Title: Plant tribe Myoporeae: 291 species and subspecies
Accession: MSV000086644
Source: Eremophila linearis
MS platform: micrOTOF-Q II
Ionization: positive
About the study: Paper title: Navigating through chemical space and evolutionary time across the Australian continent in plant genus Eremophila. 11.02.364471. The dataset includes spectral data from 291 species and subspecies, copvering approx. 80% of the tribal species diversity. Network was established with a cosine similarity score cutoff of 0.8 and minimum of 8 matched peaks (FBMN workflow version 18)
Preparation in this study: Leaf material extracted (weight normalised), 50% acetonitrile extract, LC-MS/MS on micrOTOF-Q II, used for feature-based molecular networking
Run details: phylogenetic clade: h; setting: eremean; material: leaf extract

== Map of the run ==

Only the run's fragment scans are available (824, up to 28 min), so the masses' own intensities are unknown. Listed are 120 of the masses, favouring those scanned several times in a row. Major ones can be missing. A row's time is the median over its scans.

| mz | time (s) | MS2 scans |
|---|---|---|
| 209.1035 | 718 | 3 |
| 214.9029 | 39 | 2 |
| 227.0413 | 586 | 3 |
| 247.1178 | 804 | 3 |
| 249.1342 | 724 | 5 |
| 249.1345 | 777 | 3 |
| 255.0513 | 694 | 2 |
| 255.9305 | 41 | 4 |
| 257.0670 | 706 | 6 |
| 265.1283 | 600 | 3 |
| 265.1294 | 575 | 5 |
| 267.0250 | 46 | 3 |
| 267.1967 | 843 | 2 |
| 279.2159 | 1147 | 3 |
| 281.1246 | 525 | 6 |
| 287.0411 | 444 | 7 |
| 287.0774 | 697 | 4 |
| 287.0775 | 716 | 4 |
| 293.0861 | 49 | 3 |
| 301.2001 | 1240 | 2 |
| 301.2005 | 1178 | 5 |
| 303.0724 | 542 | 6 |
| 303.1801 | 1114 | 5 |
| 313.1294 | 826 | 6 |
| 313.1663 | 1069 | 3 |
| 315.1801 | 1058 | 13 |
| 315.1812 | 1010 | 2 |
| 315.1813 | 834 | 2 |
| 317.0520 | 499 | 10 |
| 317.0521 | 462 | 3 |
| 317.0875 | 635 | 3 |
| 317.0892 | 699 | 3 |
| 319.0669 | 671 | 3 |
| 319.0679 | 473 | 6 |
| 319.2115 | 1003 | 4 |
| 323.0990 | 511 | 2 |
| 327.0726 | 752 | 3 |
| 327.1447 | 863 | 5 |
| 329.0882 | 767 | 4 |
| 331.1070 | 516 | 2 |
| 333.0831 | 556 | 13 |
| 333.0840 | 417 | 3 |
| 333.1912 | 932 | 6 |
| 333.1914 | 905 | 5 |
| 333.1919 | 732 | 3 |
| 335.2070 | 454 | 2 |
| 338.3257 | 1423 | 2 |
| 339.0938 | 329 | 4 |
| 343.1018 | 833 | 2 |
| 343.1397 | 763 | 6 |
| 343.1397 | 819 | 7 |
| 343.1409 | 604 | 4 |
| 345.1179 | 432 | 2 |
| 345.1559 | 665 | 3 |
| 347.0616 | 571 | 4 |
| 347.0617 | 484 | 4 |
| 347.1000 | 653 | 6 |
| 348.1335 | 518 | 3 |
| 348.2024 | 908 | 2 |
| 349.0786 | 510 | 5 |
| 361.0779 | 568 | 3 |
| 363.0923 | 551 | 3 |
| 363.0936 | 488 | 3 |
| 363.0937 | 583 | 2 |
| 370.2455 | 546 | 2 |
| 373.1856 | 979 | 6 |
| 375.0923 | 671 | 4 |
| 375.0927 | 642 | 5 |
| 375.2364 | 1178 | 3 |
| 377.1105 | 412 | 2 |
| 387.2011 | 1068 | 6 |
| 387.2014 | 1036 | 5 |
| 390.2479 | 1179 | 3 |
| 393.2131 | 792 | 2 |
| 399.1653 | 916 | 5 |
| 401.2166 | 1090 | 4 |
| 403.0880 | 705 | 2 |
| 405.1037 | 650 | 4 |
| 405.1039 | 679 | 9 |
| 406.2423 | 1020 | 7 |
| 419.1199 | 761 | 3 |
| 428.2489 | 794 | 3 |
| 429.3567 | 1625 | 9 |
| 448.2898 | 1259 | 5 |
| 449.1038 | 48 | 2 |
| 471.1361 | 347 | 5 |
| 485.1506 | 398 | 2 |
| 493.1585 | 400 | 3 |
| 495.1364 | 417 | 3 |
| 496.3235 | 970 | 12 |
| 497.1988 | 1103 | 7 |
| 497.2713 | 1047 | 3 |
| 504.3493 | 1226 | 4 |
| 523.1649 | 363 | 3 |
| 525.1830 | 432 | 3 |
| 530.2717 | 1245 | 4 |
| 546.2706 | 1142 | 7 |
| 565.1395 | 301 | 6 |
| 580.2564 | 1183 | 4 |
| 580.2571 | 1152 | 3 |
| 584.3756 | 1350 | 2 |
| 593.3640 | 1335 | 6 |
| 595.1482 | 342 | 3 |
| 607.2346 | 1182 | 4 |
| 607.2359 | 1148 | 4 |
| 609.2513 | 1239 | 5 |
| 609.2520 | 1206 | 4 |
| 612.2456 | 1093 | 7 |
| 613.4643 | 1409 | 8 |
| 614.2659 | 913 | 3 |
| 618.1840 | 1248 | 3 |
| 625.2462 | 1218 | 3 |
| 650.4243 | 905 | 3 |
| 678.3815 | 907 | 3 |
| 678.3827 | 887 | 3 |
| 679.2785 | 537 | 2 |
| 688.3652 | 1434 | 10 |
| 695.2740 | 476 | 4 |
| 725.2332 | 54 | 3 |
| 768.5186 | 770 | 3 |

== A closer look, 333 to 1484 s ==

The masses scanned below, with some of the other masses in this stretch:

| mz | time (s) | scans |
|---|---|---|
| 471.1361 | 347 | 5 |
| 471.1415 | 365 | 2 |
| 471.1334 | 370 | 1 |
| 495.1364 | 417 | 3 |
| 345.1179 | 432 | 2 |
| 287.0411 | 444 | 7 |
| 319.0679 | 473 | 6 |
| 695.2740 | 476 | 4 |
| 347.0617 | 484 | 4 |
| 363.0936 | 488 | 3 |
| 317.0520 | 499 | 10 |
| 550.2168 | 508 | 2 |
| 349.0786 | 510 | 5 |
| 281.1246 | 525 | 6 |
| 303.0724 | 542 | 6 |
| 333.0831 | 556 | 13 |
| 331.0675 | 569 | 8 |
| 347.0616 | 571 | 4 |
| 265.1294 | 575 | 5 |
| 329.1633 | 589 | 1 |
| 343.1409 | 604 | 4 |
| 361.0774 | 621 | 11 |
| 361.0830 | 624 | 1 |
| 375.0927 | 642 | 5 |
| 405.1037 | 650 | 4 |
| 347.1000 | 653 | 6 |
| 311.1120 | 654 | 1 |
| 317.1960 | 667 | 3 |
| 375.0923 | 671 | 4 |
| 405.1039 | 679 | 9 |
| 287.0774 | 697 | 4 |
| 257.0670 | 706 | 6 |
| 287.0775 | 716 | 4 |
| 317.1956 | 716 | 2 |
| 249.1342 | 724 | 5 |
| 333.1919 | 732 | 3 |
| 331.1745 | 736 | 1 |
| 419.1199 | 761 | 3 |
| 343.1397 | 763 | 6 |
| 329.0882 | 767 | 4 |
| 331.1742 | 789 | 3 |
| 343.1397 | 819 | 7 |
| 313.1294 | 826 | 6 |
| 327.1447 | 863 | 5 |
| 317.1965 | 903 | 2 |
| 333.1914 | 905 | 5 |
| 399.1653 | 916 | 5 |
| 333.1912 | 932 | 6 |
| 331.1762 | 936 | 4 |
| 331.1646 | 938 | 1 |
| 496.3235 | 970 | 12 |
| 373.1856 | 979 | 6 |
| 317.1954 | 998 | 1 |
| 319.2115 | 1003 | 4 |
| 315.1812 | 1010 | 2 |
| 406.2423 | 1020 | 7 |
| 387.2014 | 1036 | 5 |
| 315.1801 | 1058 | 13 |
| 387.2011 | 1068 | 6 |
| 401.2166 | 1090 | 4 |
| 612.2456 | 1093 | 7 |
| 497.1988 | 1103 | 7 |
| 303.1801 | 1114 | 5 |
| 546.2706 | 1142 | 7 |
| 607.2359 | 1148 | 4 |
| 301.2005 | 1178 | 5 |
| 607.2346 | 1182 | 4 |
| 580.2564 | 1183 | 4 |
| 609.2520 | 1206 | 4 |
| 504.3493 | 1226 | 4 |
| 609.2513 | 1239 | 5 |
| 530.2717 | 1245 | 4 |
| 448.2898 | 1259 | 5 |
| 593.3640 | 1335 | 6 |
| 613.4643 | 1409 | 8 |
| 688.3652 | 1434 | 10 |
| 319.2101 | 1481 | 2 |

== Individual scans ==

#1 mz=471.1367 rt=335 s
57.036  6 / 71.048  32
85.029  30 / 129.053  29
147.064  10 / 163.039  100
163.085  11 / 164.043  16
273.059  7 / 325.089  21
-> Likely metal adduct ion.

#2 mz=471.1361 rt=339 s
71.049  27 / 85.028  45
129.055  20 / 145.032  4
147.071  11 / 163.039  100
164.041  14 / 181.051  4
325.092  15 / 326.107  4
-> Likely metal adduct ion.

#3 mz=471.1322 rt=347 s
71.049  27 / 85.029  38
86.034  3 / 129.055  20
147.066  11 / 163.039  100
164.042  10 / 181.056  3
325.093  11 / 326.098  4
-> Likely metal adduct ion.

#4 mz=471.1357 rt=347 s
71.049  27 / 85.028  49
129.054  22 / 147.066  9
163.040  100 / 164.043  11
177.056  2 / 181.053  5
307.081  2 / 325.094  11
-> Likely metal adduct ion.

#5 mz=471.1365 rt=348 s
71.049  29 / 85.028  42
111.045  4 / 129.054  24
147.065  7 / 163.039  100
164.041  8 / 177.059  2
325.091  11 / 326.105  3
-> Likely metal adduct ion.

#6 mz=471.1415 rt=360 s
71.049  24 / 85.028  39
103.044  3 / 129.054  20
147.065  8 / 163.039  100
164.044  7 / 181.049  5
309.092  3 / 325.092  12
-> Likely metal adduct ion.

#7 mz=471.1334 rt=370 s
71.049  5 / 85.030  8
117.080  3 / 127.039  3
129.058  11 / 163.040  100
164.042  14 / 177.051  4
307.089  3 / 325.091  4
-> Likely metal adduct ion.

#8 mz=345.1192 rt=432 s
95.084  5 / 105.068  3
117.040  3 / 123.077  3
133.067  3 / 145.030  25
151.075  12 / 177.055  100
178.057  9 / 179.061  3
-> Best ion formula, uncertain: C15H21O9+.
Assigned peaks:
  177.055 C10H9O3+ (loss of C5H12O6)
  151.075 C9H11O2+ (loss of C6H10O7)
  145.030 C9H5O2+
  95.084 C7H11+
Ranked candidates for C15H20O9 [M+H]+:
  COc1cc(C=CC(=O)OC(O)C(O)C(O)C(O)CO)ccc1O (in silico) 17%
  something else 83%

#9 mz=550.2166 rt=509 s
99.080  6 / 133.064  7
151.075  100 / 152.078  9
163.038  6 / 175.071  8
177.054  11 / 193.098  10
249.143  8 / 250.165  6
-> Best ion formula, uncertain: C23H36NO14+. This scan alone may not settle the call.
Assigned peaks:
  250.165 C11H24NO5+
  177.054 C10H9O3+
  163.038 C9H7O3+
  151.075 C9H11O2+
  133.064 C9H9O+
  99.080 C6H11O+

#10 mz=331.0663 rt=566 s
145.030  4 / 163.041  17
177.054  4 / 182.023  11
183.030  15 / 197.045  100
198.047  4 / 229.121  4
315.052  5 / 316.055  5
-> Likely metal adduct ion.

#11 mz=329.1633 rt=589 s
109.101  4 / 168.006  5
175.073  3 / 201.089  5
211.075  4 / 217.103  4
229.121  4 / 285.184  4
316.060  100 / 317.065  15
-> Likely metal adduct ion.

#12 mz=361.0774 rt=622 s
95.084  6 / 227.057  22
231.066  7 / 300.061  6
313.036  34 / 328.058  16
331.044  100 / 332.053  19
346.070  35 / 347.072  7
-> Likely metal adduct ion.

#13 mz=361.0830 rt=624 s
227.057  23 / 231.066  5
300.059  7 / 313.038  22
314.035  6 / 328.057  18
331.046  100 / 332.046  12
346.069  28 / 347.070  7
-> Likely metal adduct ion.

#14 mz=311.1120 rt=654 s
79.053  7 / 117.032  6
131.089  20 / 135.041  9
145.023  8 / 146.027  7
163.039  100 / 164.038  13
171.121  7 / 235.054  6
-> Best ion formula, uncertain: C15H19O7+.
Assigned peaks:
  163.039 C9H7O3+ (loss of C6H12O4)
  117.032 C8H5O+ (loss of C7H14O6)
  79.053 C6H7+
Ranked candidates for C15H18O7 [M+H]+:
  O=C(C=Cc1ccc(O)c(O)c1)OC1CC(O)COC1CO 13%
  CC1OCC(O)C(O)C1OC(=O)C=Cc1ccc(O)c(O)c1 8%
  something else 79%

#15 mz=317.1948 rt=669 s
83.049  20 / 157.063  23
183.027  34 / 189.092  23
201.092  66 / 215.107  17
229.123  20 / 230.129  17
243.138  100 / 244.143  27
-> Reads as calcium adduct ion (CaC11H32N3O3Na+).

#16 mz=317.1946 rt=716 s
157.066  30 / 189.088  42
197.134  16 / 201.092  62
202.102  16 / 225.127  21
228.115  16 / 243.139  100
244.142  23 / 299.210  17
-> Reads as calcium adduct ion (CaC11H32N3O3Na+).

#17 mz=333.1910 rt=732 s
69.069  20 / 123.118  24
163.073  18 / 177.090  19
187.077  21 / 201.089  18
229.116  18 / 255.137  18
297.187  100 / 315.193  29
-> Reads as calcium adduct ion (CaC16H34O2Cl+).

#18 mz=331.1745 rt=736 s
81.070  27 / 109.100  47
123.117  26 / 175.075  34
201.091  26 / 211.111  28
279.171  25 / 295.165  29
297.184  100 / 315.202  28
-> Best ion formula, uncertain: C16H27O7+. This scan alone may not settle the call. Much of the strong signal is not assigned to this ion.

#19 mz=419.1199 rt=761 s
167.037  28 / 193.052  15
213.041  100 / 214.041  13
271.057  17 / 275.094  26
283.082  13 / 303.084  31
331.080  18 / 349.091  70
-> Reads as iron adduct ion (FeC13H31O11+).

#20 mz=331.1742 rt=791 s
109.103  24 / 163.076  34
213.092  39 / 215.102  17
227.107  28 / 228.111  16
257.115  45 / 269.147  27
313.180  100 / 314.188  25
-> Reads as calcium adduct ion (CaC14H31N2O2S+).

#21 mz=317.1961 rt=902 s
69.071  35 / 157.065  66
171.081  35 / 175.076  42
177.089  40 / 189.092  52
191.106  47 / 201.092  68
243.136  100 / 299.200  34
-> Reads as calcium adduct ion (CaC11H32N3O3Na+).

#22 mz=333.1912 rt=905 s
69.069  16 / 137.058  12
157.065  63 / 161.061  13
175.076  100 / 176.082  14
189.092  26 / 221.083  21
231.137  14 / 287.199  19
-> Reads as calcium adduct ion (CaC15H33O5+).

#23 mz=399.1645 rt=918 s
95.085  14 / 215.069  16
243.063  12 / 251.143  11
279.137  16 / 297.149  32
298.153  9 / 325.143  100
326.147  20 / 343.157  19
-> Likely metal adduct ion.

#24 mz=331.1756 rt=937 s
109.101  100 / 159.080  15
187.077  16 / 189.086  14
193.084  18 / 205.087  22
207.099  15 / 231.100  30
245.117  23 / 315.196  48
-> Likely metal adduct ion.

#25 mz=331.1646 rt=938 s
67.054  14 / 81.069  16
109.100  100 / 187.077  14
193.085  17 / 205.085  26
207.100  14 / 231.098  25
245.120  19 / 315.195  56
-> Best ion formula, uncertain: C18H23N2O4+. This spectrum alone may not be enough to confirm it.
Assigned peaks:
  207.100 C12H15O3+ (loss of C6H8N2O)
  205.085 C12H13O3+ (loss of C6H10N2O)
  193.085 C11H13O3+ (loss of C7H10N2O)
  109.100 C8H13+
  81.069 C6H9+
  67.054 C5H7+

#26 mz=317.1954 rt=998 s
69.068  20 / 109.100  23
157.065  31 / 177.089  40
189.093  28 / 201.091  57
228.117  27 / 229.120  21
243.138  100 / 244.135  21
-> Reads as calcium adduct ion (CaC14H33N2OS+).

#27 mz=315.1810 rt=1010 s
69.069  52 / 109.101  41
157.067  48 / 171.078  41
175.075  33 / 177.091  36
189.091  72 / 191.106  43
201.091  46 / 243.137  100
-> Reads as calcium adduct ion (CaC13H32O4Na+).

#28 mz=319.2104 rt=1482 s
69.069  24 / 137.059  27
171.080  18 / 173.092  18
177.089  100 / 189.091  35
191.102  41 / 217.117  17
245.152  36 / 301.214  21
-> Best ion formula, uncertain: C16H31O6+. This spectrum alone may not be enough to confirm it. Much of the strong signal is not assigned to this ion.

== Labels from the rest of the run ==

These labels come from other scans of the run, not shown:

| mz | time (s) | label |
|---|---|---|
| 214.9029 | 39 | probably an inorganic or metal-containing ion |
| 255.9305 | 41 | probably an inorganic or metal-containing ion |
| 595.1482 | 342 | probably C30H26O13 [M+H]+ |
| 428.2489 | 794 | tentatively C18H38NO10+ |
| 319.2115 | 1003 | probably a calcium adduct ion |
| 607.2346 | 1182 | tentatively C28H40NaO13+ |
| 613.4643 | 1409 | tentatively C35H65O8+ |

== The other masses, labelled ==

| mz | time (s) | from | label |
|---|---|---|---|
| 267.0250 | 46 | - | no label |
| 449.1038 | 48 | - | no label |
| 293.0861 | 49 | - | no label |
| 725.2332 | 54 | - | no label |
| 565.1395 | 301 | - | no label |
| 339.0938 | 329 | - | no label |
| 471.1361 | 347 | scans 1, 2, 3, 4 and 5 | probably a metal adduct ion |
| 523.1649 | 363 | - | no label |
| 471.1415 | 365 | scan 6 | probably a metal adduct ion |
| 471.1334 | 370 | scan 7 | probably a metal adduct ion |
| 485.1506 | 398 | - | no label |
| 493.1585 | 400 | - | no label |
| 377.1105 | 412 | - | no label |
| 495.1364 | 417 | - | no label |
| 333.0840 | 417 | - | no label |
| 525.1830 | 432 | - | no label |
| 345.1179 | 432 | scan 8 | tentatively C15H21O9+ |
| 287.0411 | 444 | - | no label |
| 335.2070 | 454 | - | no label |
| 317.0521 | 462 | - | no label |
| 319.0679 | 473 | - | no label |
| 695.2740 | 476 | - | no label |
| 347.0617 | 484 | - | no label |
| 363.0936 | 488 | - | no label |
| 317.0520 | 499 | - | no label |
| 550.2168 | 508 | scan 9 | tentatively C23H36NO14+ |
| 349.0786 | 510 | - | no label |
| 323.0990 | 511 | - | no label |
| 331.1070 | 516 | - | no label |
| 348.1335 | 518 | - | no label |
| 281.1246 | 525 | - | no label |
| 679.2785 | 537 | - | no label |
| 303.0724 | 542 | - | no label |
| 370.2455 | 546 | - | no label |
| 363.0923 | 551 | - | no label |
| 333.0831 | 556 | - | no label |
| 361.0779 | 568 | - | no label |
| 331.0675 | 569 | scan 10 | probably a metal adduct ion |
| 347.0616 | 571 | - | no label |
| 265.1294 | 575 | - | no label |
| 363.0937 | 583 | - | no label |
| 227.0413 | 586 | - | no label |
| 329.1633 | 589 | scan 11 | probably a metal adduct ion |
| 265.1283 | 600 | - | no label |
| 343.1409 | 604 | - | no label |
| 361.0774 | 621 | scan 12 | probably a metal adduct ion |
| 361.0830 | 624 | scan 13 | probably a metal adduct ion |
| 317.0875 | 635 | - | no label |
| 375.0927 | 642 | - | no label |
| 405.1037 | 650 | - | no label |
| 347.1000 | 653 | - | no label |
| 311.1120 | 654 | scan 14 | tentatively C15H19O7+ |
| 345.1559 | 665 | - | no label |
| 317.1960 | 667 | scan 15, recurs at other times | probably a calcium adduct ion (perhaps background, or a peak's tail) |
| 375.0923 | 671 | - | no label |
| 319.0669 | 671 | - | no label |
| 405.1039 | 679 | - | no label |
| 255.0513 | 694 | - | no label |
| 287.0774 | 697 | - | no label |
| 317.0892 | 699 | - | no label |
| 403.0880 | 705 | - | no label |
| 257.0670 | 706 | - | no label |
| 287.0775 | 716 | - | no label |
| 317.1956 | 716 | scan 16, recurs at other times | probably a calcium adduct ion (perhaps background, or a peak's tail) |
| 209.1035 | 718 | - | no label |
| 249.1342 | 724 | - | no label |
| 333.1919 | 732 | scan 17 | probably a calcium adduct ion |
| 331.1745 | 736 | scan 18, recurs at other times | tentatively C16H27O7+ (the spectrum may be mixed) (perhaps background, or a peak's tail) |
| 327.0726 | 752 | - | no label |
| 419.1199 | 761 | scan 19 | probably an iron adduct ion |
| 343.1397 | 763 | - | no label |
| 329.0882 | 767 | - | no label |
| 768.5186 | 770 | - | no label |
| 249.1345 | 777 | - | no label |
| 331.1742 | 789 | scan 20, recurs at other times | probably a calcium adduct ion (perhaps background, or a peak's tail) |
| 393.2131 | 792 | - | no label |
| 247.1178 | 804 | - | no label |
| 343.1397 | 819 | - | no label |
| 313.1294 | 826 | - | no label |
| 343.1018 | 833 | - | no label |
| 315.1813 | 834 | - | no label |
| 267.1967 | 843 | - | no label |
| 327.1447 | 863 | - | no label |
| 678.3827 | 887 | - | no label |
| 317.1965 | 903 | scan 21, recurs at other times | probably a calcium adduct ion (perhaps background, or a peak's tail) |
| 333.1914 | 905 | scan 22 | probably a calcium adduct ion |
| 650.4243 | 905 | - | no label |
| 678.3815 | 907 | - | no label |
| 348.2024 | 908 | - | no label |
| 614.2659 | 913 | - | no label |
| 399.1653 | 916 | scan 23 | probably a metal adduct ion |
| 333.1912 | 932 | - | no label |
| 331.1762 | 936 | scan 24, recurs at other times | probably a metal adduct ion (perhaps background, or a peak's tail) |
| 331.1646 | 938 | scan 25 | tentatively C18H23N2O4+ |
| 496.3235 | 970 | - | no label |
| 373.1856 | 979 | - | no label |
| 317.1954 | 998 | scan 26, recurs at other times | probably a calcium adduct ion (perhaps background, or a peak's tail) |
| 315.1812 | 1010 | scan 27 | probably a calcium adduct ion |
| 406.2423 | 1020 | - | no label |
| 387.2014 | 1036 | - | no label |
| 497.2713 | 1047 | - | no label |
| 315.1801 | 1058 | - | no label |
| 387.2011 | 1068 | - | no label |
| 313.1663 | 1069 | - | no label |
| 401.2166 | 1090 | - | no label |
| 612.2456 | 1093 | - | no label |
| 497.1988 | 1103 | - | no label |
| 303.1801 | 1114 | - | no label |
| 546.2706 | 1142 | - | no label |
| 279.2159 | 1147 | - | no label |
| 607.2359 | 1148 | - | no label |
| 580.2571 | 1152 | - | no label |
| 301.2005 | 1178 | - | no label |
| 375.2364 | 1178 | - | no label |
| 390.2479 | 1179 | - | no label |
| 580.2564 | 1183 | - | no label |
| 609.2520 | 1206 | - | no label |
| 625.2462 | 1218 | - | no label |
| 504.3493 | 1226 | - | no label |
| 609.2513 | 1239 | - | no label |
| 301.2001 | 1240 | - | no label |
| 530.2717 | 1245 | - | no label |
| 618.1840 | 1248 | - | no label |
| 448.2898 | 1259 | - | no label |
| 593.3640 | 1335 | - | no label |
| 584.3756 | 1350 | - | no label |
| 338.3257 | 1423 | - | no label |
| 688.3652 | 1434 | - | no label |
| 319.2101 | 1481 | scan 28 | tentatively C16H31O6+ (the spectrum may be mixed) |
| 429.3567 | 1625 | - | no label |